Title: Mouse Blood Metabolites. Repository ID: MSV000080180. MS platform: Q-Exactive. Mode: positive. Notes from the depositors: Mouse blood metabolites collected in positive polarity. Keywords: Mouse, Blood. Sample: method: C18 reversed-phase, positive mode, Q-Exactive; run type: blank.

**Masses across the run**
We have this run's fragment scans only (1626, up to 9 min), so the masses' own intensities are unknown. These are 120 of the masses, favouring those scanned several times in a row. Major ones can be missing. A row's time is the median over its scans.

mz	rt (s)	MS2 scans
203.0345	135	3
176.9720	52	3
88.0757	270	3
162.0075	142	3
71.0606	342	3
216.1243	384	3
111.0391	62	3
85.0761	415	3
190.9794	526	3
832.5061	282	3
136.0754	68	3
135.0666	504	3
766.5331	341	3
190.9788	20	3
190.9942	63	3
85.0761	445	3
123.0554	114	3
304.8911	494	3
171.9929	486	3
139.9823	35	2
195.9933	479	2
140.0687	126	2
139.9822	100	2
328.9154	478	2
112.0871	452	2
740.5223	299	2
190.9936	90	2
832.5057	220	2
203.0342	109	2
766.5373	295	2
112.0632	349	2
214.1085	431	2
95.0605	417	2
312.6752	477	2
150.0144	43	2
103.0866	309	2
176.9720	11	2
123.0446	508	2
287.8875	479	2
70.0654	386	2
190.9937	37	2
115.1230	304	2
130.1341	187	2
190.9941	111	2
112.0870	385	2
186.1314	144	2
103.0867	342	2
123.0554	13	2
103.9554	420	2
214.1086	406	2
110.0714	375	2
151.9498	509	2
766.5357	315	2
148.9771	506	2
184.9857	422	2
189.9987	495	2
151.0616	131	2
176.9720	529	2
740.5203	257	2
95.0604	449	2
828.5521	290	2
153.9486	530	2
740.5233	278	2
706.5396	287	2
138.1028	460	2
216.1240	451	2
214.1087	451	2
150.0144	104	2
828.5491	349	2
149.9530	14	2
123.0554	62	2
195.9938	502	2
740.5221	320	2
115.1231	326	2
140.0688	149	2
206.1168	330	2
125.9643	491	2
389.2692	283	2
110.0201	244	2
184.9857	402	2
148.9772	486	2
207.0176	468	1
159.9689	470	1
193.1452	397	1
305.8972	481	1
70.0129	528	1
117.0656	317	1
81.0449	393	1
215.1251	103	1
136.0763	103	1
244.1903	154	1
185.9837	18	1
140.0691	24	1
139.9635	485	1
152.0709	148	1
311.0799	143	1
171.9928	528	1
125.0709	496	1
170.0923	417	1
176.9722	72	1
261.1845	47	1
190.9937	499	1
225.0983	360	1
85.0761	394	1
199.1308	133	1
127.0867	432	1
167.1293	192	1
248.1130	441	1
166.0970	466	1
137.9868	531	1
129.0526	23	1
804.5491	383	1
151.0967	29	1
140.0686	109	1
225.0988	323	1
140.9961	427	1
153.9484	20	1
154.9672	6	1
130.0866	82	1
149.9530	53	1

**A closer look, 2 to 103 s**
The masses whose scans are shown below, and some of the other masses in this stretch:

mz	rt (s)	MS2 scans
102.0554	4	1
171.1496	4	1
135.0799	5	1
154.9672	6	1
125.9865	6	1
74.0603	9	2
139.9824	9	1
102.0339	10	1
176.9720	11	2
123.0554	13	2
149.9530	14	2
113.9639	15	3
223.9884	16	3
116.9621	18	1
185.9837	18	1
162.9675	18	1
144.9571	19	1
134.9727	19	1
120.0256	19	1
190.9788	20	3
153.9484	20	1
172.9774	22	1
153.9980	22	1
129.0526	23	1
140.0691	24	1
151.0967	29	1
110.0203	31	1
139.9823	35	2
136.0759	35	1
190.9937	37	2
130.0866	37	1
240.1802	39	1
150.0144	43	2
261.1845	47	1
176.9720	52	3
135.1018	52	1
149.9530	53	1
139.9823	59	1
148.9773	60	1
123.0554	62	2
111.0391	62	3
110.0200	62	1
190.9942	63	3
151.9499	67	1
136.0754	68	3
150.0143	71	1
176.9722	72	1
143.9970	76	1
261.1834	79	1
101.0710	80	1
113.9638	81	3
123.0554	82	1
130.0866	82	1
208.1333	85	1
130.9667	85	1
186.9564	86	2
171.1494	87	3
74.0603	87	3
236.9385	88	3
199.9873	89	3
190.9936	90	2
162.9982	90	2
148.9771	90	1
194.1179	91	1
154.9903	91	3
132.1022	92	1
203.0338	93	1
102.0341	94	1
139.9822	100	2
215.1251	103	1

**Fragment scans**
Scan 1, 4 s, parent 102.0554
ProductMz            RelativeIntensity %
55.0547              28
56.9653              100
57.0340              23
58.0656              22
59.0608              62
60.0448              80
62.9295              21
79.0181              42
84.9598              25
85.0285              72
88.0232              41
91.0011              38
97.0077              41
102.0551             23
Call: Mass differences fit NH3 to 85.0285, C2H2O to 60.0448, CO2 to 58.0656, CH3NO to 57.0340. Ion formula C4H8NO2+; adduct and structure open.

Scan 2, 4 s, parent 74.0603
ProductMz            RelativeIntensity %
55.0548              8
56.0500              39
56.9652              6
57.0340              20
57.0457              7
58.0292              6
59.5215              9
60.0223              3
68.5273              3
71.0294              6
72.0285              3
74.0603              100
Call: Mass differences fit NH3 to 57.0340, H2O to 56.0500. Likely formula C3H7NO ([M+H]+, ion C3H8NO+).
Candidates for C3H7NO [M+H]+, with the chance of each: Aminoacetone, CC(=O)CN, p=0.38; Propanamide, CCC(N)=O, p=0.04; 3-Aminopropanal, NCCC=O, p=0.03; something else, p=0.55

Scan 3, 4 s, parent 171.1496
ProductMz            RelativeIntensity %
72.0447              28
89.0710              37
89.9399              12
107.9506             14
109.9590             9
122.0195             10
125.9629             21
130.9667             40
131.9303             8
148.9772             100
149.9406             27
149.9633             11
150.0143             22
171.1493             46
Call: Ion formula probably C9H19N2O+. Much of the strong signal is not assigned to this ion.

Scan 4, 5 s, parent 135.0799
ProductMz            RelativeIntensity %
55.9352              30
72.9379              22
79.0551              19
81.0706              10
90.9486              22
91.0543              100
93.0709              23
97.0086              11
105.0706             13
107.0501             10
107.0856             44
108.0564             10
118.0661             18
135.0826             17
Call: Mass differences fit CO to 107.0856, CH2O to 105.0706. Ion formula C9H11O+; adduct and structure open. A better scan would help confirm this.

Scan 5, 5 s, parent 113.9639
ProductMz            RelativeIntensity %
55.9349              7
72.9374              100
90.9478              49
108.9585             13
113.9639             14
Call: Likely iron adduct ion: FeC2H4NO+.

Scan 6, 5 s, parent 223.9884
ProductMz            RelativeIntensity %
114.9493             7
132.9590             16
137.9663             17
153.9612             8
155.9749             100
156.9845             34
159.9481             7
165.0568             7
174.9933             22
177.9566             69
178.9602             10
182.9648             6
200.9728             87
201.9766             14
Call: Likely inorganic or metal-containing ion.

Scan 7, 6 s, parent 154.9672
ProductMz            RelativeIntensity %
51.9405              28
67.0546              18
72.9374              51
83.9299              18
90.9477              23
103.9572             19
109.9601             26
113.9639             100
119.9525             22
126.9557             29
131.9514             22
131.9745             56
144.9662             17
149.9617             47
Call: Likely inorganic or metal-containing ion.

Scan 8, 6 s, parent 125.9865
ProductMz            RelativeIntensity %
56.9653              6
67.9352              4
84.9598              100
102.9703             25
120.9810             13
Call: Likely calcium adduct ion: CaC3H4NO2+.

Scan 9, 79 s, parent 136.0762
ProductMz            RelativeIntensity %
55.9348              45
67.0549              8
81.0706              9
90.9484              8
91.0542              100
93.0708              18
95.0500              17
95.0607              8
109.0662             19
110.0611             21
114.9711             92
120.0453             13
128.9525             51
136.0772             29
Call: Mass differences fit HCN to 109.0662, HNCO to 93.0708, CH3NO to 91.0542. Ion formula probably C8H10NO+. A better scan would help confirm this.

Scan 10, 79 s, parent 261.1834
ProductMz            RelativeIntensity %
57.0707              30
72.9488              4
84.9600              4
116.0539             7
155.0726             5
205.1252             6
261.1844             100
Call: Ion formula probably C17H25O2+. A better scan would help confirm this.

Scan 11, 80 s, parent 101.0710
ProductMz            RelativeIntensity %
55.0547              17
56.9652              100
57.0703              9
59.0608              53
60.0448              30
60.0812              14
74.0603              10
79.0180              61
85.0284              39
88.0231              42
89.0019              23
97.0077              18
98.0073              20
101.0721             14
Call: Mass differences fit HCN to 74.0603, C2H2O to 59.0608. Ion formula probably C4H9N2O+. A better scan would help confirm this. Much of the strong signal is not assigned to this ion.

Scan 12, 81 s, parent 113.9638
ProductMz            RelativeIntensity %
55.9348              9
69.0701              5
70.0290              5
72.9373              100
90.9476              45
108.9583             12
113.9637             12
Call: Likely iron adduct ion: FeC2H4NO+.

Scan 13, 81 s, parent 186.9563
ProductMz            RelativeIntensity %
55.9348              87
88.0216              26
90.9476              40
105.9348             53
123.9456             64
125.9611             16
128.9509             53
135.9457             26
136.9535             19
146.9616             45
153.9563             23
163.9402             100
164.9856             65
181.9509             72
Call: Likely inorganic or metal-containing ion.

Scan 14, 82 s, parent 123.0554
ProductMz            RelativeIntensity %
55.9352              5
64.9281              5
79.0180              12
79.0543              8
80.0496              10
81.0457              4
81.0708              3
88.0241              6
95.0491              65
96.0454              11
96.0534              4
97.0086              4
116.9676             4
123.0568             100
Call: Mass differences fit HCN to 96.0454, HNCO to 80.0496. Small ions: 95.0491 C6H7O+, 80.0496 C5H6N+, 79.0543 C6H7+, 79.0180 C5H3O+. Ranked ion formulas (unconfirmed): C6H7N2O+, score 0.64. Top candidate: [M+H]+ of C6H6N2O.

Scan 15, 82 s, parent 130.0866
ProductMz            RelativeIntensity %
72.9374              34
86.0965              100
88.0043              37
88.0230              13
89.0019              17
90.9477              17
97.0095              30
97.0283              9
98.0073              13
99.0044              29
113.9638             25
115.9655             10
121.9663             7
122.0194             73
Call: Mass differences fit CO2 to 86.0965. Likely formula C6H11NO2 ([M+H]+, ion C6H12NO2+). Much of the strong signal is not assigned to this ion.

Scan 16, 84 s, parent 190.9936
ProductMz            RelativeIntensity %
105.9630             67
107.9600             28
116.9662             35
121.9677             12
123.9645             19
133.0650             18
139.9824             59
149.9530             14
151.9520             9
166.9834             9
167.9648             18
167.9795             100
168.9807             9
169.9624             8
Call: Likely inorganic or metal-containing ion.

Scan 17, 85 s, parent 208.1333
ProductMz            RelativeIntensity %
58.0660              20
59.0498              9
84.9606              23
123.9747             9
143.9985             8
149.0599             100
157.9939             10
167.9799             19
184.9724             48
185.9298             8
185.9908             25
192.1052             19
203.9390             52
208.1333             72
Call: Mass differences fit C3H9N to 149.0599. Ion formula probably C12H18NO2+.

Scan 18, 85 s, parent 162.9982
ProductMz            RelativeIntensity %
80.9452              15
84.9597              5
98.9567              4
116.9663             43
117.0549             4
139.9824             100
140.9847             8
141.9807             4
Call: Likely inorganic or metal-containing ion.

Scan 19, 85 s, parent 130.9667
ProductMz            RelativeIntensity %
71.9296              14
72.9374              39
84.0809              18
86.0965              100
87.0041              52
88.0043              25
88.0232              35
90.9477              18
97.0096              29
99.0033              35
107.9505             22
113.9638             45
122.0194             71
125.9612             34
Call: Likely iron adduct ion: FeC2H5NO2+.

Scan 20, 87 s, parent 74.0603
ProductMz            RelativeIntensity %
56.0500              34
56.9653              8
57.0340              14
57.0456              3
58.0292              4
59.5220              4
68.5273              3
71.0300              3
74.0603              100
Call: Mass differences fit NH3 to 57.0340, H2O to 56.0500. Likely formula C3H7NO ([M+H]+, ion C3H8NO+).
Candidates for C3H7NO [M+H]+, with the chance of each: Aminoacetone, CC(=O)CN, p=0.39; Propanamide, CCC(N)=O, p=0.04; 3-Aminopropanal, NCCC=O, p=0.03; something else, p=0.54

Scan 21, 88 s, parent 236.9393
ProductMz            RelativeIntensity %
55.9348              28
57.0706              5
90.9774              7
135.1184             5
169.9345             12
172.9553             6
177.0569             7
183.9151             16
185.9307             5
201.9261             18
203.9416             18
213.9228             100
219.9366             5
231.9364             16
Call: Likely inorganic or metal-containing ion.

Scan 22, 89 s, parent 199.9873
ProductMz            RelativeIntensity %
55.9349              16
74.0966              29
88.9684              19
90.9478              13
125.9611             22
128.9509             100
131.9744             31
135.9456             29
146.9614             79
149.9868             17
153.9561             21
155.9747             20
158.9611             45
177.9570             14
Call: Likely inorganic or metal-containing ion.

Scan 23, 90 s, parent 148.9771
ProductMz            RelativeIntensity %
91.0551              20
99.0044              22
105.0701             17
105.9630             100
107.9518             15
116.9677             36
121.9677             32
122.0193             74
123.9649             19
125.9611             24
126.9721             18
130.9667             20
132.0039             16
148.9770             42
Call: Likely inorganic or metal-containing ion.

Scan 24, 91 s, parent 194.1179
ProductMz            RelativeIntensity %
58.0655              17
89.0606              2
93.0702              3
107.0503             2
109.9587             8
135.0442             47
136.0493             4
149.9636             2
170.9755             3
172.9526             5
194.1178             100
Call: Mass differences fit C3H9N to 135.0442. Ion formula probably C11H16NO2+.
Candidates for C11H16NO2 [M]+, with the chance of each: (4-carboxyphenyl)methyl-trimethylazanium, C[N+](C)(C)Cc1ccc(C(=O)O)cc1, p=0.26; (3-carboxyphenyl)methyl-trimethylazanium, C[N+](C)(C)Cc1cccc(C(=O)O)c1, p=0.03; something else, p=0.71

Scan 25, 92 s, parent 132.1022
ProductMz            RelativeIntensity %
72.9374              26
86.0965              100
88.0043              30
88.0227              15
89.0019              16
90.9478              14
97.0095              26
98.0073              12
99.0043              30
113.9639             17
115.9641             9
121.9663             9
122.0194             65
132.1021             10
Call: Mass differences fit CH2O2 to 86.0965. [M+H]+ of C6H13NO2; a weak lead is Leucine, CC(C)CC(N)C(=O)O or something close to it. Much of the strong signal is not assigned to this ion.

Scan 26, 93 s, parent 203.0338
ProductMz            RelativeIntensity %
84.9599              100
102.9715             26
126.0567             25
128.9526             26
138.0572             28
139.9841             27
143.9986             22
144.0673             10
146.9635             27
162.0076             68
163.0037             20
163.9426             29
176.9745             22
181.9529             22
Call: Likely calcium adduct ion: CaC6H10N3ONa+.

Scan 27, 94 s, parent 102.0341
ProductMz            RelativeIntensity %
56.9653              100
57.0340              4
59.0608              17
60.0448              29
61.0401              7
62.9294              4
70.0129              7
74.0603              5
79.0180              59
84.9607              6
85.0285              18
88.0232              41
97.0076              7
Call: No annotation.

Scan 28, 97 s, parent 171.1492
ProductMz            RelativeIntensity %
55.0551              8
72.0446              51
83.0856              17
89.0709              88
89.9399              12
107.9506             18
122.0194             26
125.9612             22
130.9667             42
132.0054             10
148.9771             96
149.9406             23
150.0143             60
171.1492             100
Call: Ion formula C9H19N2O+; adduct and structure open. A better scan would help confirm this. Much of the strong signal is not assigned to this ion.

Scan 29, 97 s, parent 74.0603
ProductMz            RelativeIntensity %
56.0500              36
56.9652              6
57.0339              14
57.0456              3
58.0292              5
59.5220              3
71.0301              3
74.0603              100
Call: Mass differences fit NH3 to 57.0339, H2O to 56.0500. Likely formula C3H7NO ([M+H]+, ion C3H8NO+).
Candidates for C3H7NO [M+H]+, with the chance of each: Aminoacetone, CC(=O)CN, p=0.39; Propanamide, CCC(N)=O, p=0.04; 3-Aminopropanal, NCCC=O, p=0.03; something else, p=0.54

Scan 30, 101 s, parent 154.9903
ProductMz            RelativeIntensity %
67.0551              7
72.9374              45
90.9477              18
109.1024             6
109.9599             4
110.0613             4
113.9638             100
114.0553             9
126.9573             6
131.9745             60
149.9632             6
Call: Likely inorganic or metal-containing ion.

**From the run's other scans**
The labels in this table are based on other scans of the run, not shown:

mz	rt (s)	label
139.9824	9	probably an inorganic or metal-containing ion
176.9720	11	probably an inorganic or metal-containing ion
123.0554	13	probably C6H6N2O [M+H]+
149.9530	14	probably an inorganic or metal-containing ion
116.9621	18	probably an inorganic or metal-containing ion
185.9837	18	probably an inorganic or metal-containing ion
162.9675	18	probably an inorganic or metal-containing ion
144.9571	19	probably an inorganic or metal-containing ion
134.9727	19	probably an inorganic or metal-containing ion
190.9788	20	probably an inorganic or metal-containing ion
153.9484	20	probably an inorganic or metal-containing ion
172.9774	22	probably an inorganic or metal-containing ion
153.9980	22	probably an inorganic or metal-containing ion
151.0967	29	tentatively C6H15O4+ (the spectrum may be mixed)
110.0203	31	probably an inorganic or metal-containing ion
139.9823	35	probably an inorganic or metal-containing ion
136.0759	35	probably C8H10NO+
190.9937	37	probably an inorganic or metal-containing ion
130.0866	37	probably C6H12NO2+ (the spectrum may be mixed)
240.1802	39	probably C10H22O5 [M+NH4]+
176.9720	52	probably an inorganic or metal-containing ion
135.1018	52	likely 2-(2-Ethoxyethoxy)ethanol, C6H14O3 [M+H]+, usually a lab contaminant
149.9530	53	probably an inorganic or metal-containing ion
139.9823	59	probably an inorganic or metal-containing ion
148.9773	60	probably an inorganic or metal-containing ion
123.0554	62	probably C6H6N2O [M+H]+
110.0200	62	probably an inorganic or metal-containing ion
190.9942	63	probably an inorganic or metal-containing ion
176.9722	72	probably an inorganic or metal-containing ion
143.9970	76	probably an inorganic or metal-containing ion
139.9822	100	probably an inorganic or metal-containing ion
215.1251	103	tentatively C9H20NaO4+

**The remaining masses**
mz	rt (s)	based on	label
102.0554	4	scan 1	probably C4H8NO2+
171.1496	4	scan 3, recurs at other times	tentatively C9H19N2O+ (the spectrum may be mixed) (perhaps background, or a peak's tail)
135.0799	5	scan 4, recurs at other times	probably C9H11O+ (perhaps background, or a peak's tail)
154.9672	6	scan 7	probably an inorganic or metal-containing ion
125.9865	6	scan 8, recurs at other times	probably a calcium adduct ion (perhaps background, or a peak's tail)
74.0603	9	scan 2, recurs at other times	probably C3H7NO [M+H]+ (perhaps background, or a peak's tail)
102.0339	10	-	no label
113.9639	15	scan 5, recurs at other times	probably an iron adduct ion (perhaps background, or a peak's tail)
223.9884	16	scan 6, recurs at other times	probably an inorganic or metal-containing ion (perhaps background, or a peak's tail)
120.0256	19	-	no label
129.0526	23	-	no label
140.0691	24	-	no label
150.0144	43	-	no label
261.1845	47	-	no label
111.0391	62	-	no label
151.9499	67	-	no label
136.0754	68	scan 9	tentatively C8H10NO+
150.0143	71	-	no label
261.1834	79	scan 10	tentatively C17H25O2+
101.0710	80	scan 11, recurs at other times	tentatively C4H9N2O+ (the spectrum may be mixed) (perhaps background, or a peak's tail)
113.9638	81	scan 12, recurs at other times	probably an iron adduct ion (perhaps background, or a peak's tail)
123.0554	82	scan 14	no label
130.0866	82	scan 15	probably C6H11NO2 [M+H]+ (the spectrum may be mixed)
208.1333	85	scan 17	tentatively C12H18NO2+
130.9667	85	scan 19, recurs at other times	probably an iron adduct ion (perhaps background, or a peak's tail)
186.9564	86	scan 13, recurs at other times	probably an inorganic or metal-containing ion (perhaps background, or a peak's tail)
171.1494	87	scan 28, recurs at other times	probably C9H19N2O+ (the spectrum may be mixed) (perhaps background, or a peak's tail)
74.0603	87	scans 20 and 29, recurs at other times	probably C3H7NO [M+H]+ (perhaps background, or a peak's tail)
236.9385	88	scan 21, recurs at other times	probably an inorganic or metal-containing ion (perhaps background, or a peak's tail)
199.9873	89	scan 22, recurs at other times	probably an inorganic or metal-containing ion (perhaps background, or a peak's tail)
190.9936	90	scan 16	probably an inorganic or metal-containing ion
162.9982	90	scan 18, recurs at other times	probably an inorganic or metal-containing ion (perhaps background, or a peak's tail)
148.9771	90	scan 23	probably an inorganic or metal-containing ion
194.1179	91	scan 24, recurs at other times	tentatively C11H16NO2+ (perhaps background, or a peak's tail)
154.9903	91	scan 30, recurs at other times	probably an inorganic or metal-containing ion (perhaps background, or a peak's tail)
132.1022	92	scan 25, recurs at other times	tentatively Leucine or an isomer, C6H13NO2 [M+H]+ (the spectrum may be mixed) (perhaps background, or a peak's tail)
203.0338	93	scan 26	probably a calcium adduct ion
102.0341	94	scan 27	no label